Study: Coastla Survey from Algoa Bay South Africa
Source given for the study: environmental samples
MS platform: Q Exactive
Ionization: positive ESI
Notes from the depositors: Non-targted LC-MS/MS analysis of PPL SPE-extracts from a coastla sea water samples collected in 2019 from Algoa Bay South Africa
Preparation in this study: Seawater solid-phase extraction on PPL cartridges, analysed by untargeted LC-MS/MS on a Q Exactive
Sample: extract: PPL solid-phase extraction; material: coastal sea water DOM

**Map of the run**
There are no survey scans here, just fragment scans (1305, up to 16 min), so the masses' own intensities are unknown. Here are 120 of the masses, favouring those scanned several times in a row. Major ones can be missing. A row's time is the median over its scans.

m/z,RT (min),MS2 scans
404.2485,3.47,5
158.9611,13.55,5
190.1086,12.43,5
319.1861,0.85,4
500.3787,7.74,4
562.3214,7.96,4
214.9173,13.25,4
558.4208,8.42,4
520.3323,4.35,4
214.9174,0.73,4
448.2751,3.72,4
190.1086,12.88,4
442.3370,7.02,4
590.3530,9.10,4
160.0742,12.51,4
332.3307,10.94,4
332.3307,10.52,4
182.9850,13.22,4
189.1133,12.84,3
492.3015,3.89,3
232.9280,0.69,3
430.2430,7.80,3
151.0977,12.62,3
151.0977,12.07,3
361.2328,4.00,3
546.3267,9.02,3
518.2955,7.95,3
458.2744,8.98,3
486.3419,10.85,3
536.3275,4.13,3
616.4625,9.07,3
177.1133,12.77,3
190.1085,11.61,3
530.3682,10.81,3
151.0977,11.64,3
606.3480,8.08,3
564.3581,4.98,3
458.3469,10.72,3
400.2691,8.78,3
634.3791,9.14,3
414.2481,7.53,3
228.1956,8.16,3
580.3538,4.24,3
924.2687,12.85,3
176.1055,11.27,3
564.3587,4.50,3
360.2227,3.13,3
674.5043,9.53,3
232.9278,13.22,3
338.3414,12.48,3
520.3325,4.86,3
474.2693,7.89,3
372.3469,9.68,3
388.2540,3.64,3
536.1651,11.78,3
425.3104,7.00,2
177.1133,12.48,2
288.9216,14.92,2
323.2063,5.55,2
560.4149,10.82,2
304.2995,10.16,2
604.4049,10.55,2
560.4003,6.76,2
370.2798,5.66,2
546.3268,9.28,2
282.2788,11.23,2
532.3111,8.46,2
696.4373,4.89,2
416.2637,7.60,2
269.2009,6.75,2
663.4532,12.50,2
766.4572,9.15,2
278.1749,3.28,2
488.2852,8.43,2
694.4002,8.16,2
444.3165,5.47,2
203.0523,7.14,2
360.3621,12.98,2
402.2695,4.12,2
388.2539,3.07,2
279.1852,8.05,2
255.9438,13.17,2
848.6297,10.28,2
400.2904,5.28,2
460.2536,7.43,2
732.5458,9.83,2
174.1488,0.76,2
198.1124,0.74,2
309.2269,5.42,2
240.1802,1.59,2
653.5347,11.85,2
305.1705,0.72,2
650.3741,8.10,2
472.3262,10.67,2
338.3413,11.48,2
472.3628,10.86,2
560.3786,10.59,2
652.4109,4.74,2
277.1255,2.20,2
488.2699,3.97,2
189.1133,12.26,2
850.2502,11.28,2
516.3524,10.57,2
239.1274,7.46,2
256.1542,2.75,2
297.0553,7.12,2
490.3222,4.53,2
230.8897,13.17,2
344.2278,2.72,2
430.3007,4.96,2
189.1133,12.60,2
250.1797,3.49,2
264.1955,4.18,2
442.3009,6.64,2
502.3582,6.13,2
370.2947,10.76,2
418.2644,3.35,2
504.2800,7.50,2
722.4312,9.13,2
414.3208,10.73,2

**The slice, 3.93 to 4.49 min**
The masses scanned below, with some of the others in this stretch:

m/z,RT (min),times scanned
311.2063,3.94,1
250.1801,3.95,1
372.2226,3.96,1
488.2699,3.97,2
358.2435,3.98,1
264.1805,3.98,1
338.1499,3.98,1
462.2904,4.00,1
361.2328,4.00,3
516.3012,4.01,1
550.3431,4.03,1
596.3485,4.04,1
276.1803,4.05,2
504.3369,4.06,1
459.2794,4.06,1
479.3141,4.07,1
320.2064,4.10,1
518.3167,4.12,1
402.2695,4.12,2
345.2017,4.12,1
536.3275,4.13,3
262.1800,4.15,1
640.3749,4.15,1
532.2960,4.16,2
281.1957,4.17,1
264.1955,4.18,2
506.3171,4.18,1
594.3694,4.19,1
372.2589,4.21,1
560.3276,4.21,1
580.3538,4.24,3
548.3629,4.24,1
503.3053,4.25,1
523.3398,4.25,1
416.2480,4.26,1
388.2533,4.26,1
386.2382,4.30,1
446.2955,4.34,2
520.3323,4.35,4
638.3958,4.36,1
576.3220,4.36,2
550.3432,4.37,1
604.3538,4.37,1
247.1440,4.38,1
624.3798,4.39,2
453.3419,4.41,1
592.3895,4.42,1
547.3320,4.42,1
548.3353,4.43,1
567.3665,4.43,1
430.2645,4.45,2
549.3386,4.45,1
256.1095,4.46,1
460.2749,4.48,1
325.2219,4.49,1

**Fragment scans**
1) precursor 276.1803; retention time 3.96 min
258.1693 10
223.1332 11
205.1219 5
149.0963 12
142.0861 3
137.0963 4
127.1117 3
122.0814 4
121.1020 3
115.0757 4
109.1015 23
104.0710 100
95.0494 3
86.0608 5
Best ion formula, uncertain: C13H26NO5+. (p = 0.80).
Fragment ions: 86.0608 = C4H8NO+; 104.0710 = C4H10NO2+; 109.1015 = C8H13+; 115.0757 = C6H11O2+; 122.0814 = C4H12NO3+; 137.0963 = C9H13O+; 149.0963 = C10H13O+; 205.1219 = C13H17O2+; 223.1332 = C13H19O3+ loss of 2 H2O + NH3

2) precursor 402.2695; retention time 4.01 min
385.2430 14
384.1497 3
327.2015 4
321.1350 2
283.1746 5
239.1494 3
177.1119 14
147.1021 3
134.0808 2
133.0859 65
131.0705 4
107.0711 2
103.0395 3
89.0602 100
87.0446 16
Likely formula C17H36O9 ([M+NH4]+, ion C17H40NO9+). (p = 0.98). Class: Organooxygen compounds.
Fragment ions: 87.0446 = C4H7O2+; 89.0602 = C4H9O2+; 131.0705 = C6H11O3+; 177.1119 = C8H17O4+; 385.2430 = C17H37O9+ loss of NH3
Chance of each structure for C17H36O9 [M+NH4]+: COCCOCCOCCOCCOCCOCCOCCOCCO: 0.23; OCCOCCOCCOCCCOCCOCCOCCOCCO (in silico): 0.06; OCCOCCOCCCOCCOCCOCCOCCOCCO (in silico): 0.03; something else: 0.68

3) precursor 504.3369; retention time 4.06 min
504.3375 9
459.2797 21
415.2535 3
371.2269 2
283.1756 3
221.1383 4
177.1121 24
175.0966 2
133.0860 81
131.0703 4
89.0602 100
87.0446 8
Likely formula C22H46O11 ([M+NH4]+, ion C22H50NO11+). (p = 0.94). Class: Organooxygen compounds.
Fragment ions: 87.0446 = C4H7O2+; 89.0602 = C4H9O2+; 177.1121 = C8H17O4+; 221.1383 = C10H21O5+; 459.2797 = C20H43O11+ loss of C2H7N; 504.3375 = precursor
Chance of each structure for C22H46O11 [M+NH4]+: CCOCCOCCOCCOCCOCCOCCOCCOCCOCCOCCO: 0.62; OCCOCCOCCOCCOCCCCOCCOCCOCCOCCOCCO: 0.03; something else: 0.35

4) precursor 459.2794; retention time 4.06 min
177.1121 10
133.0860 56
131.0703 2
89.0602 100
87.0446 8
Composition C20H43O11+; not identified further. (p = 0.99). Class: Organooxygen compounds.
Fragment ions: 87.0446 = C4H7O2+; 89.0602 = C4H9O2+; 177.1121 = C8H17O4+

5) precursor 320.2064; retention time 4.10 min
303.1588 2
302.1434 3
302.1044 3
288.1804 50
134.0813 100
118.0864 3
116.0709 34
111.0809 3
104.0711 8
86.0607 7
Best ion formula, uncertain: C15H30NO6+. (p = 0.89).
Fragment ions: 86.0607 = C4H8NO+; 104.0711 = C4H10NO2+; 116.0709 = C5H10NO2+; 134.0813 = C5H12NO3+; 288.1804 = C14H26NO5+ loss of CH4O

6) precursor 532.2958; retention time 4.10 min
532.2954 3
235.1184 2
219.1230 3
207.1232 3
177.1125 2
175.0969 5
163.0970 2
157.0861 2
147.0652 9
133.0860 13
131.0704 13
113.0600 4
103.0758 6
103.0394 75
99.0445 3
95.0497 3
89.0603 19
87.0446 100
Likely formula C22H42O13 ([M+NH4]+, ion C22H46NO13+). (p = 0.99). Class: Carboxylic acids and derivatives.
Fragment ions: 87.0446 = C4H7O2+; 89.0603 = C4H9O2+; 103.0394 = C4H7O3+; 103.0758 = C5H11O2+; 131.0704 = C6H11O3+; 147.0652 = C6H11O4+; 175.0969 = C8H15O4+; 532.2954 = precursor
Chance of each structure for C22H42O13 [M+NH4]+: CC(=O)OCCOCCOCCOCCOCCOCCOCCOCCOCCOCC(=O)O: 0.43; O=CCOCCOCCOCCOCCOCCOCCOCCOCCOCCOCC(=O)O: 0.11; COC(=O)CCOCCOCCOCCOCCOCCOCCOCCOCCOCC(=O)O: 0.09; something else: 0.37

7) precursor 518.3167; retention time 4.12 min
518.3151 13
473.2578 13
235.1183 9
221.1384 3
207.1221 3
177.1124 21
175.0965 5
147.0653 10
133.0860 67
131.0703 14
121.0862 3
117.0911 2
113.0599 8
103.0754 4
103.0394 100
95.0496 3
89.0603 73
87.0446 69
Likely formula C22H44O12 ([M+NH4]+, ion C22H48NO12+). (p = 0.94). Class: Carboxylic acids and derivatives.
Fragment ions: 87.0446 = C4H7O2+; 89.0603 = C4H9O2+; 103.0394 = C4H7O3+; 103.0754 = C5H11O2+; 113.0599 = C6H9O2+; 131.0703 = C6H11O3+; 147.0653 = C6H11O4+; 175.0965 = C8H15O4+; 177.1124 = C8H17O4+; 235.1183 = C10H19O6+; 518.3151 = precursor
Chance of each structure for C22H44O12 [M+NH4]+: CCOC(=O)COCCOCCOCCOCCOCCOCCOCCOCCOCCO (in silico): 0.20; COC(=O)CCOCCOCCOCCOCCOCCOCCOCCOCCOCCO: 0.03; something else: 0.77

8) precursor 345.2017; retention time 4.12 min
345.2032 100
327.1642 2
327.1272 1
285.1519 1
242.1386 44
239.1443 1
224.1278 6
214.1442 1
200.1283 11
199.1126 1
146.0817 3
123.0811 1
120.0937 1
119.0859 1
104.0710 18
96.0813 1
Likely formula C16H28N2O6 ([M+H]+, ion C16H29N2O6+). (p = 0.72).
Fragment ions: 104.0710 = C4H10NO2+; 146.0817 = C6H12NO3+; 200.1283 = C10H18NO3+; 224.1278 = C12H18NO3+; 242.1386 = C12H20NO4+; 345.2032 = precursor
Chance of each structure: CCOC(=O)CNC(=O)CCCCCCC(=O)NCC(=O)OCC as [M+H]+: 0.17; CCCCCCCC(=O)NC(CC(=O)O)C(=O)NC(C)C(=O)OC as [M+H]+: 0.05; COC1COC(=O)C(C)NC(=O)C(C)COC(=O)CC=CC1C as [M+NH4]+: 0.04; something else: 0.74

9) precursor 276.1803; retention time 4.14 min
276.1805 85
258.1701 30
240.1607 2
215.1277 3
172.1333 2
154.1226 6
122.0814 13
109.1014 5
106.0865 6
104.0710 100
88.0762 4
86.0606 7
Best ion formula, uncertain: C13H26NO5+. (p = 0.80).
Fragment ions: 86.0606 = C4H8NO+; 104.0710 = C4H10NO2+; 106.0865 = C4H12NO2+; 109.1014 = C8H13+; 122.0814 = C4H12NO3+; 154.1226 = C9H16NO+; 258.1701 = C13H24NO4+ loss of H2O; 276.1805 = precursor

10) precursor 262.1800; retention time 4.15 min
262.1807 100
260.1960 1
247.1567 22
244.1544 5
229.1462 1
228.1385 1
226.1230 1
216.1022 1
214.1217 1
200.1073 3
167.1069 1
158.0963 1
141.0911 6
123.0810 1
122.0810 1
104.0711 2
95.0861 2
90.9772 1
Likely formula C16H23NO2 ([M+H]+, ion C16H24NO2+). (p = 0.89).
Fragment ions: 95.0861 = C7H11+; 104.0711 = C4H10NO2+; 141.0911 = C8H13O2+; 167.1069 = C10H15O2+ loss of C6H9N; 200.1073 = C13H14NO+; 228.1385 = C15H18NO+; 247.1567 = C15H21NO2+•; 262.1807 = precursor

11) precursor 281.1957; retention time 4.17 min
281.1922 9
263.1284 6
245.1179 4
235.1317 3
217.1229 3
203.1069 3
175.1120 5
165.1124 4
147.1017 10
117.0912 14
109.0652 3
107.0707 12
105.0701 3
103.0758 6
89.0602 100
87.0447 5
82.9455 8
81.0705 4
Likely formula C13H28O6 ([M+H]+, ion C13H29O6+). (p = 0.95). Class: Organooxygen compounds.
Fragment ions: 87.0447 = C4H7O2+; 89.0602 = C4H9O2+; 103.0758 = C5H11O2+; 107.0707 = C4H11O3+; 117.0912 = C6H13O2+; 147.1017 = C7H15O3+

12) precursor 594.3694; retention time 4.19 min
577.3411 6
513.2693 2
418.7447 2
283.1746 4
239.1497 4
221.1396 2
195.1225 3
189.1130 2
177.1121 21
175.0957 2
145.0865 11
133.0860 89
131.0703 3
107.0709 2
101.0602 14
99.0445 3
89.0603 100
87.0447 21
Likely formula C25H52O14 ([M+NH4]+, ion C25H56NO14+). (p = 0.97). Class: Glycerolipids.
Fragment ions: 87.0447 = C4H7O2+; 89.0603 = C4H9O2+; 101.0602 = C5H9O2+; 145.0865 = C7H13O3+; 177.1121 = C8H17O4+; 239.1497 = C10H23O6+
Chance of each structure for C25H52O14 [M+NH4]+: OCCOCCOCCOCCOCCOCCOCC(O)COCCOCCOCCOCCOCCO (in silico): 0.07; OCCOCCOCCOCCOCCOCCOCCOCCOCCOCCOCCOCC(O)CO (in silico): 0.05; COC(O)COCCOCCOCCOCCOCCOCCOCCOCCOCCOCCOCCO: 0.04; OCCOCCOCCOCCOCCOCCOCCOCC(O)COCCOCCOCCOCCO (in silico): 0.03; something else: 0.81

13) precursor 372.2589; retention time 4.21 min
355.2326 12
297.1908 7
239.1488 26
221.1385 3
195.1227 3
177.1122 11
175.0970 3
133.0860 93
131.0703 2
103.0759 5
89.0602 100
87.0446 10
Likely formula C16H34O8 ([M+NH4]+, ion C16H38NO8+). (p = 0.96). Class: Organooxygen compounds.
Fragment ions: 87.0446 = C4H7O2+; 89.0602 = C4H9O2+; 103.0759 = C5H11O2+; 177.1122 = C8H17O4+; 239.1488 = C10H23O6+; 297.1908 = C13H29O7+ loss of C3H9NO; 355.2326 = C16H35O8+ loss of NH3

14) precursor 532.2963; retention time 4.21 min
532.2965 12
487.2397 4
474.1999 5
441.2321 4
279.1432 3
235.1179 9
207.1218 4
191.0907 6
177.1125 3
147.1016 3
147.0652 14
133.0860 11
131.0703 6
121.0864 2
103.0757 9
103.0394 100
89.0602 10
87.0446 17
Likely formula C22H42O13 ([M+NH4]+, ion C22H46NO13+). (p = 0.97). Class: Carboxylic acids and derivatives.
Fragment ions: 87.0446 = C4H7O2+; 89.0602 = C4H9O2+; 103.0394 = C4H7O3+; 103.0757 = C5H11O2+; 131.0703 = C6H11O3+; 147.0652 = C6H11O4+; 235.1179 = C10H19O6+; 487.2397 = C20H39O13+ loss of C2H7N; 532.2965 = precursor
Chance of each structure for C22H42O13 [M+NH4]+: COC(=O)CCOCCOCCOCCOCCOCCOCCOCCOCCOCC(=O)O: 0.21; O=CCOCCOCCOCCOCCOCCOCCOCCOCCOCCOCC(=O)O: 0.18; COC(=O)COCCOCCOCCOCCOCCOCCOCCOCCOCC(=O)OC: 0.06; CC(=O)OCCOCCOCCOCCOCCOCCOCCOCCOCCOCC(=O)O: 0.06; something else: 0.49

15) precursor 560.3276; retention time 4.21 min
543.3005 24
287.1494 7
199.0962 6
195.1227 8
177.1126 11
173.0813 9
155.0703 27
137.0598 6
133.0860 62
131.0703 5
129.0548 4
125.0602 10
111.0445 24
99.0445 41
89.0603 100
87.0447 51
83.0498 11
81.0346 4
Likely formula C24H46O13 ([M+NH4]+, ion C24H50NO13+). (p = 0.97).
Fragment ions: 81.0346 = C5H5O+; 83.0498 = C5H7O+; 87.0447 = C4H7O2+; 89.0603 = C4H9O2+; 99.0445 = C5H7O2+; 111.0445 = C6H7O2+; 125.0602 = C7H9O2+; 129.0548 = C6H9O3+; 131.0703 = C6H11O3+; 137.0598 = C8H9O2+; 155.0703 = C8H11O3+; 173.0813 = C8H13O4+; 177.1126 = C8H17O4+; 195.1227 = C8H19O5+; 199.0962 = C10H15O4+; 287.1494 = C14H23O6+

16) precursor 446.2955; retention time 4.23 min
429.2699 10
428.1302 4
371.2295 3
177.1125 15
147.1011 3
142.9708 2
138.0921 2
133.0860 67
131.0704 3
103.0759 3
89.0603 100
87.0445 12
Likely formula C19H40O10 ([M+NH4]+, ion C19H44NO10+). (p = 0.99). Class: Organooxygen compounds.
Fragment ions: 87.0445 = C4H7O2+; 89.0603 = C4H9O2+; 177.1125 = C8H17O4+; 429.2699 = C19H41O10+ loss of NH3
Chance of each structure for C19H40O10 [M+NH4]+: CC(O)COCCOCCOCCOCCOCCOCCOCCOCCO: 0.27; CC(CO)OCCOCCOCCOCCOCCOCCOCCOCCO (in silico): 0.09; nonaethylene glycol monomethyl ether, COCCOCCOCCOCCOCCOCCOCCOCCOCCO: 0.07; OCCCOCCOCCOCCOCCOCCOCCOCCOCCO (in silico): 0.04; something else: 0.53

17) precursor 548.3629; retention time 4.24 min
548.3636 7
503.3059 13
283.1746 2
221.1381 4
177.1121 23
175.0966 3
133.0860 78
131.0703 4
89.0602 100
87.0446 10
Likely formula C24H50O12 ([M+NH4]+, ion C24H54NO12+). (p = 0.95). Class: Organooxygen compounds.
Fragment ions: 87.0446 = C4H7O2+; 89.0602 = C4H9O2+; 131.0703 = C6H11O3+; 177.1121 = C8H17O4+; 503.3059 = C22H47O12+ loss of C2H7N; 548.3636 = precursor
Chance of each structure for C24H50O12 [M+NH4]+: CCOCCOCCOCCOCCOCCOCCOCCOCCOCCOCCOCCO (in silico): 0.13; something else: 0.87

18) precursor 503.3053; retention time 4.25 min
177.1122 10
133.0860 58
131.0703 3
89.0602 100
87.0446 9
undecaethylene glycol, C22H46O12, [M+H]+, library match (level 2). SMILES C(CO)OCCOCCOCCOCCOCCOCCOCCOCCOCCOCCO. Belongs to Organic oxygen compounds > Organooxygen compounds.
Fragment ions: 87.0446 = C4H7O2+; 89.0602 = C4H9O2+ from *CCOCCO; 131.0703 = C6H11O3+; 177.1122 = C8H17O4+ from *CCOCCOCCOCCO

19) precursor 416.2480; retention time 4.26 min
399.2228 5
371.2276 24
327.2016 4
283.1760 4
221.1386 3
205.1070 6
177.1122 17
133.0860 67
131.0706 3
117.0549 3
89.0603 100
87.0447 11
Likely formula C17H34O10 ([M+NH4]+, ion C17H38NO10+). (p = 0.93).
Fragment ions: 87.0447 = C4H7O2+; 89.0603 = C4H9O2+; 177.1122 = C8H17O4+; 205.1070 = C9H17O5+; 371.2276 = C16H35O9+ loss of CH3NO; 399.2228 = C17H35O10+ loss of NH3
Chance of each structure for C17H34O10 [M+NH4]+: O=COCCOCCOCCOCCOCCOCCOCCOCCO (in silico): 0.20; something else: 0.80

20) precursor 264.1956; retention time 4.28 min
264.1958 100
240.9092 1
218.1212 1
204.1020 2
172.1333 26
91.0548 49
Likely formula C16H26NO2 ([M]+, ion C16H26NO2+). (p = 0.93).
Fragment ions: 91.0548 = C7H7+; 172.1333 = C9H18NO2+ loss of C7H8; 264.1958 = precursor
Chance of each structure: COC(=O)CCCCC[N+](C)(C)Cc1ccccc1 as [M]+ (in silico): 0.21; methyl 6-[benzyl(ethyl)amino]hexanoate, CCN(CCCCCC(=O)OC)Cc1ccccc1 as [M+H]+: 0.09; something else: 0.70

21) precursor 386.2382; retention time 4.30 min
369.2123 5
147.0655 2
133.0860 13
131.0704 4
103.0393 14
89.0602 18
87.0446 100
Likely formula C16H32O9 ([M+NH4]+, ion C16H36NO9+). (p = 1.00).
Fragment ions: 87.0446 = C4H7O2+; 89.0602 = C4H9O2+; 103.0393 = C4H7O3+; 369.2123 = C16H33O9+ loss of NH3
Chance of each structure for C16H32O9 [M+NH4]+: CC(=O)OCCOCCOCCOCCOCCOCCOCCO (in silico): 0.07; COC(=O)CCOCCOCCOCCOCCOCCOCCO: 0.03; something else: 0.90

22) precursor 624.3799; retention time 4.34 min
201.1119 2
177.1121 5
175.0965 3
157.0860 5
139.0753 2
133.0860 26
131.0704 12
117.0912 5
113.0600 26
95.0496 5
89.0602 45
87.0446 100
Best ion formula, uncertain: C26H58NO15+. Another ion of the same compound would help confirm this. (p = 0.85).
Fragment ions: 87.0446 = C4H7O2+; 89.0602 = C4H9O2+; 95.0496 = C6H7O+; 113.0600 = C6H9O2+; 117.0912 = C6H13O2+; 131.0704 = C6H11O3+; 157.0860 = C8H13O3+; 177.1121 = C8H17O4+

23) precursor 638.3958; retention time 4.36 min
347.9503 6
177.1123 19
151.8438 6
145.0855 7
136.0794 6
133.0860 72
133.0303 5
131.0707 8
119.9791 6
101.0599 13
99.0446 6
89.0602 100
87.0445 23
Likely formula C27H56O15 ([M+NH4]+, ion C27H60NO15+). (p = 0.94). Class: Glycerolipids.
Fragment ions: 87.0445 = C4H7O2+; 89.0602 = C4H9O2+; 99.0446 = C5H7O2+; 101.0599 = C5H9O2+; 131.0707 = C6H11O3+; 145.0855 = C7H13O3+; 177.1123 = C8H17O4+
Chance of each structure for C27H56O15 [M+NH4]+: OCCOCCOCCOCCOCCOCCOCCOCCOCCOCCOCCOCOCCOCCO: 0.11; OCCOCCOCCOCCOCCOCCOCC(O)COCCOCCOCCOCCOCCOCCO (in silico): 0.10; something else: 0.79

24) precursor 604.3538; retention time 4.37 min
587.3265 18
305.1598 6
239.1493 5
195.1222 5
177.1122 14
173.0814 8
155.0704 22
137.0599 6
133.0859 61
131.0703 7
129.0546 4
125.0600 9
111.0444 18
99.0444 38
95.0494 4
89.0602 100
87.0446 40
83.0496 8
Likely formula C26H50O14 ([M+NH4]+, ion C26H54NO14+). (p = 0.97).
Fragment ions: 83.0496 = C5H7O+; 87.0446 = C4H7O2+; 89.0602 = C4H9O2+; 95.0494 = C6H7O+; 99.0444 = C5H7O2+; 111.0444 = C6H7O2+; 125.0600 = C7H9O2+; 129.0546 = C6H9O3+; 131.0703 = C6H11O3+; 137.0599 = C8H9O2+; 155.0704 = C8H11O3+; 173.0814 = C8H13O4+; 177.1122 = C8H17O4+; 195.1222 = C8H19O5+; 239.1493 = C10H23O6+; 305.1598 = C14H25O7+

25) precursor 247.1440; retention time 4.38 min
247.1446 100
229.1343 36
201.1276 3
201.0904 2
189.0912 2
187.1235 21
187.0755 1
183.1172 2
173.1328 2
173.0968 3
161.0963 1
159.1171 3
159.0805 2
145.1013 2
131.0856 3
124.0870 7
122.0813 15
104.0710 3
Composition C14H19N2O2+; not identified further. (p = 0.99).
Fragment ions: 104.0710 = C4H10NO2+; 131.0856 = C10H11+; 145.1013 = C11H13+; 159.0805 = C11H11O+ loss of C3H8N2O; 159.1171 = C12H15+ loss of C2H4N2O2; 173.0968 = C12H13O+ loss of C2H6N2O; 173.1328 = C13H17+ loss of CH2N2O2; 187.0755 = C12H11O2+ loss of C2H8N2; 187.1235 = C12H15N2+ loss of C2H4O2; 189.0912 = C12H13O2+ loss of C2H6N2; 229.1343 = C14H17N2O+ loss of H2O; 247.1446 = precursor

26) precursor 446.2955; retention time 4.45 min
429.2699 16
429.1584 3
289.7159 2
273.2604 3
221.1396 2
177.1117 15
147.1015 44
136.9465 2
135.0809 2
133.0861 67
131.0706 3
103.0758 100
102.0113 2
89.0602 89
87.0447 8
Likely formula C19H40O10 ([M+NH4]+, ion C19H44NO10+). (p = 0.98). Class: Organooxygen compounds.
Fragment ions: 87.0447 = C4H7O2+; 89.0602 = C4H9O2+; 103.0758 = C5H11O2+; 147.1015 = C7H15O3+; 177.1117 = C8H17O4+; 429.2699 = C19H41O10+ loss of NH3
Chance of each structure for C19H40O10 [M+NH4]+: nonaethylene glycol monomethyl ether, COCCOCCOCCOCCOCCOCCOCCOCCOCCO: 0.50; something else: 0.50

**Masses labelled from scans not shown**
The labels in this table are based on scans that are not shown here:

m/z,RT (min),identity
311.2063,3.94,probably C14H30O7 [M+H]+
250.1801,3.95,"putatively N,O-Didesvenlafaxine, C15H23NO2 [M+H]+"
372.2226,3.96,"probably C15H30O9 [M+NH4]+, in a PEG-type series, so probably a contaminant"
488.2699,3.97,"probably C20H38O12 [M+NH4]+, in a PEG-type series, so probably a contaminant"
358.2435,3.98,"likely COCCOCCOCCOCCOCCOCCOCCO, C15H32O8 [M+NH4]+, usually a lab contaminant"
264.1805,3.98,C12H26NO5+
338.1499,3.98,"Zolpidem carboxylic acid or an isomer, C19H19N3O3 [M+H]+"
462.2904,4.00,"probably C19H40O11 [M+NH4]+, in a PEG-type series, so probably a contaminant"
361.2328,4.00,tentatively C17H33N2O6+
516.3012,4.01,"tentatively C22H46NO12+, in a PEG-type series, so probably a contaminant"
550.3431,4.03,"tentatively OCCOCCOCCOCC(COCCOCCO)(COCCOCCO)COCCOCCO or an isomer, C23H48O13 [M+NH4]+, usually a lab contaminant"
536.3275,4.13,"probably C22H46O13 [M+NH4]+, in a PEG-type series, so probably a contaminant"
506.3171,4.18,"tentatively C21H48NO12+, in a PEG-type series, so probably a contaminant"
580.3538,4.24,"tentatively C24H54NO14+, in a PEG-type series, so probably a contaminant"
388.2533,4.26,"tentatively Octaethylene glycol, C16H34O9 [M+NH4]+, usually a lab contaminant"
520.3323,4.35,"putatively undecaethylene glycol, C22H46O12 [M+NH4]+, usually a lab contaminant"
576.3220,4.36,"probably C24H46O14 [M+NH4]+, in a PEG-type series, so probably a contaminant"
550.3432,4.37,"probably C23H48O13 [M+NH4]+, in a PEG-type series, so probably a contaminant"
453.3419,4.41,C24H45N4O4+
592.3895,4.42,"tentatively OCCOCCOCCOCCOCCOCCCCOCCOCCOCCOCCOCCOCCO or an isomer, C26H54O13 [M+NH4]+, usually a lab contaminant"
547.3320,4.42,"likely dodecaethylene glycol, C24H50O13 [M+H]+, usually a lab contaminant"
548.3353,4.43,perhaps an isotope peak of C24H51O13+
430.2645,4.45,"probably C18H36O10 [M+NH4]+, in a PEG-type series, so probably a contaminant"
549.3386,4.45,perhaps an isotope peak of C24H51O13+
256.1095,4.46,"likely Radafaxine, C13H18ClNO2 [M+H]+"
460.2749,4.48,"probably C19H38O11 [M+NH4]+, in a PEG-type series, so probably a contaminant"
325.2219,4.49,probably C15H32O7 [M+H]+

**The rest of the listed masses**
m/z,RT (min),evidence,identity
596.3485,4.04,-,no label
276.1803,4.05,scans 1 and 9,tentatively C13H26NO5+
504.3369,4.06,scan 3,"probably C22H46O11 [M+NH4]+, in a PEG-type series, so probably a contaminant"
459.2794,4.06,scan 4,"C20H43O11+, in a PEG-type series, so probably a contaminant"
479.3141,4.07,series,"probably a PEG-type polymer or detergent, in a series with steps of C2H4O"
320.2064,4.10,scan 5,tentatively C15H30NO6+
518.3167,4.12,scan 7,"probably C22H44O12 [M+NH4]+, in a PEG-type series, so probably a contaminant"
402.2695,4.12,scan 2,"probably C17H36O9 [M+NH4]+, in a PEG-type series, so probably a contaminant"
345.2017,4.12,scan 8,probably C16H28N2O6 [M+H]+
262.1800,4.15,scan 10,probably C16H23NO2 [M+H]+
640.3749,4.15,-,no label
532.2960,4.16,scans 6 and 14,"probably C22H42O13 [M+NH4]+, in a PEG-type series, so probably a contaminant"
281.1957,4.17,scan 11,probably C13H28O6 [M+H]+
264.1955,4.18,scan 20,probably C16H26NO2 [M]+
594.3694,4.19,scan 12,"probably C25H52O14 [M+NH4]+, in a PEG-type series, so probably a contaminant"
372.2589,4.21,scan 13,probably C16H34O8 [M+NH4]+
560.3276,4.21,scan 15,"probably C24H46O13 [M+NH4]+, in a PEG-type series, so probably a contaminant"
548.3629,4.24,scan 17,"probably C24H50O12 [M+NH4]+, in a PEG-type series, so probably a contaminant"
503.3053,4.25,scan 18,"putatively undecaethylene glycol, C22H46O12 [M+H]+, usually a lab contaminant"
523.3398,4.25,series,"probably a PEG-type polymer or detergent, in a series with steps of C2H4O"
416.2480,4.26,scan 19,"probably C17H34O10 [M+NH4]+, in a PEG-type series, so probably a contaminant"
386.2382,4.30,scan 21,"probably C16H32O9 [M+NH4]+, in a PEG-type series, so probably a contaminant"
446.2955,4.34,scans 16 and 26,"probably C19H40O10 [M+NH4]+, in a PEG-type series, so probably a contaminant"
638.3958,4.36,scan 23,"probably C27H56O15 [M+NH4]+, in a PEG-type series, so probably a contaminant"
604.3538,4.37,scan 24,"probably C26H50O14 [M+NH4]+, in a PEG-type series, so probably a contaminant"
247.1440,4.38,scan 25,C14H19N2O2+
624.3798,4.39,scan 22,"tentatively C26H58NO15+, in a PEG-type series, so probably a contaminant"
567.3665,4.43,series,"probably a PEG-type polymer or detergent, in a series with steps of C2H4O"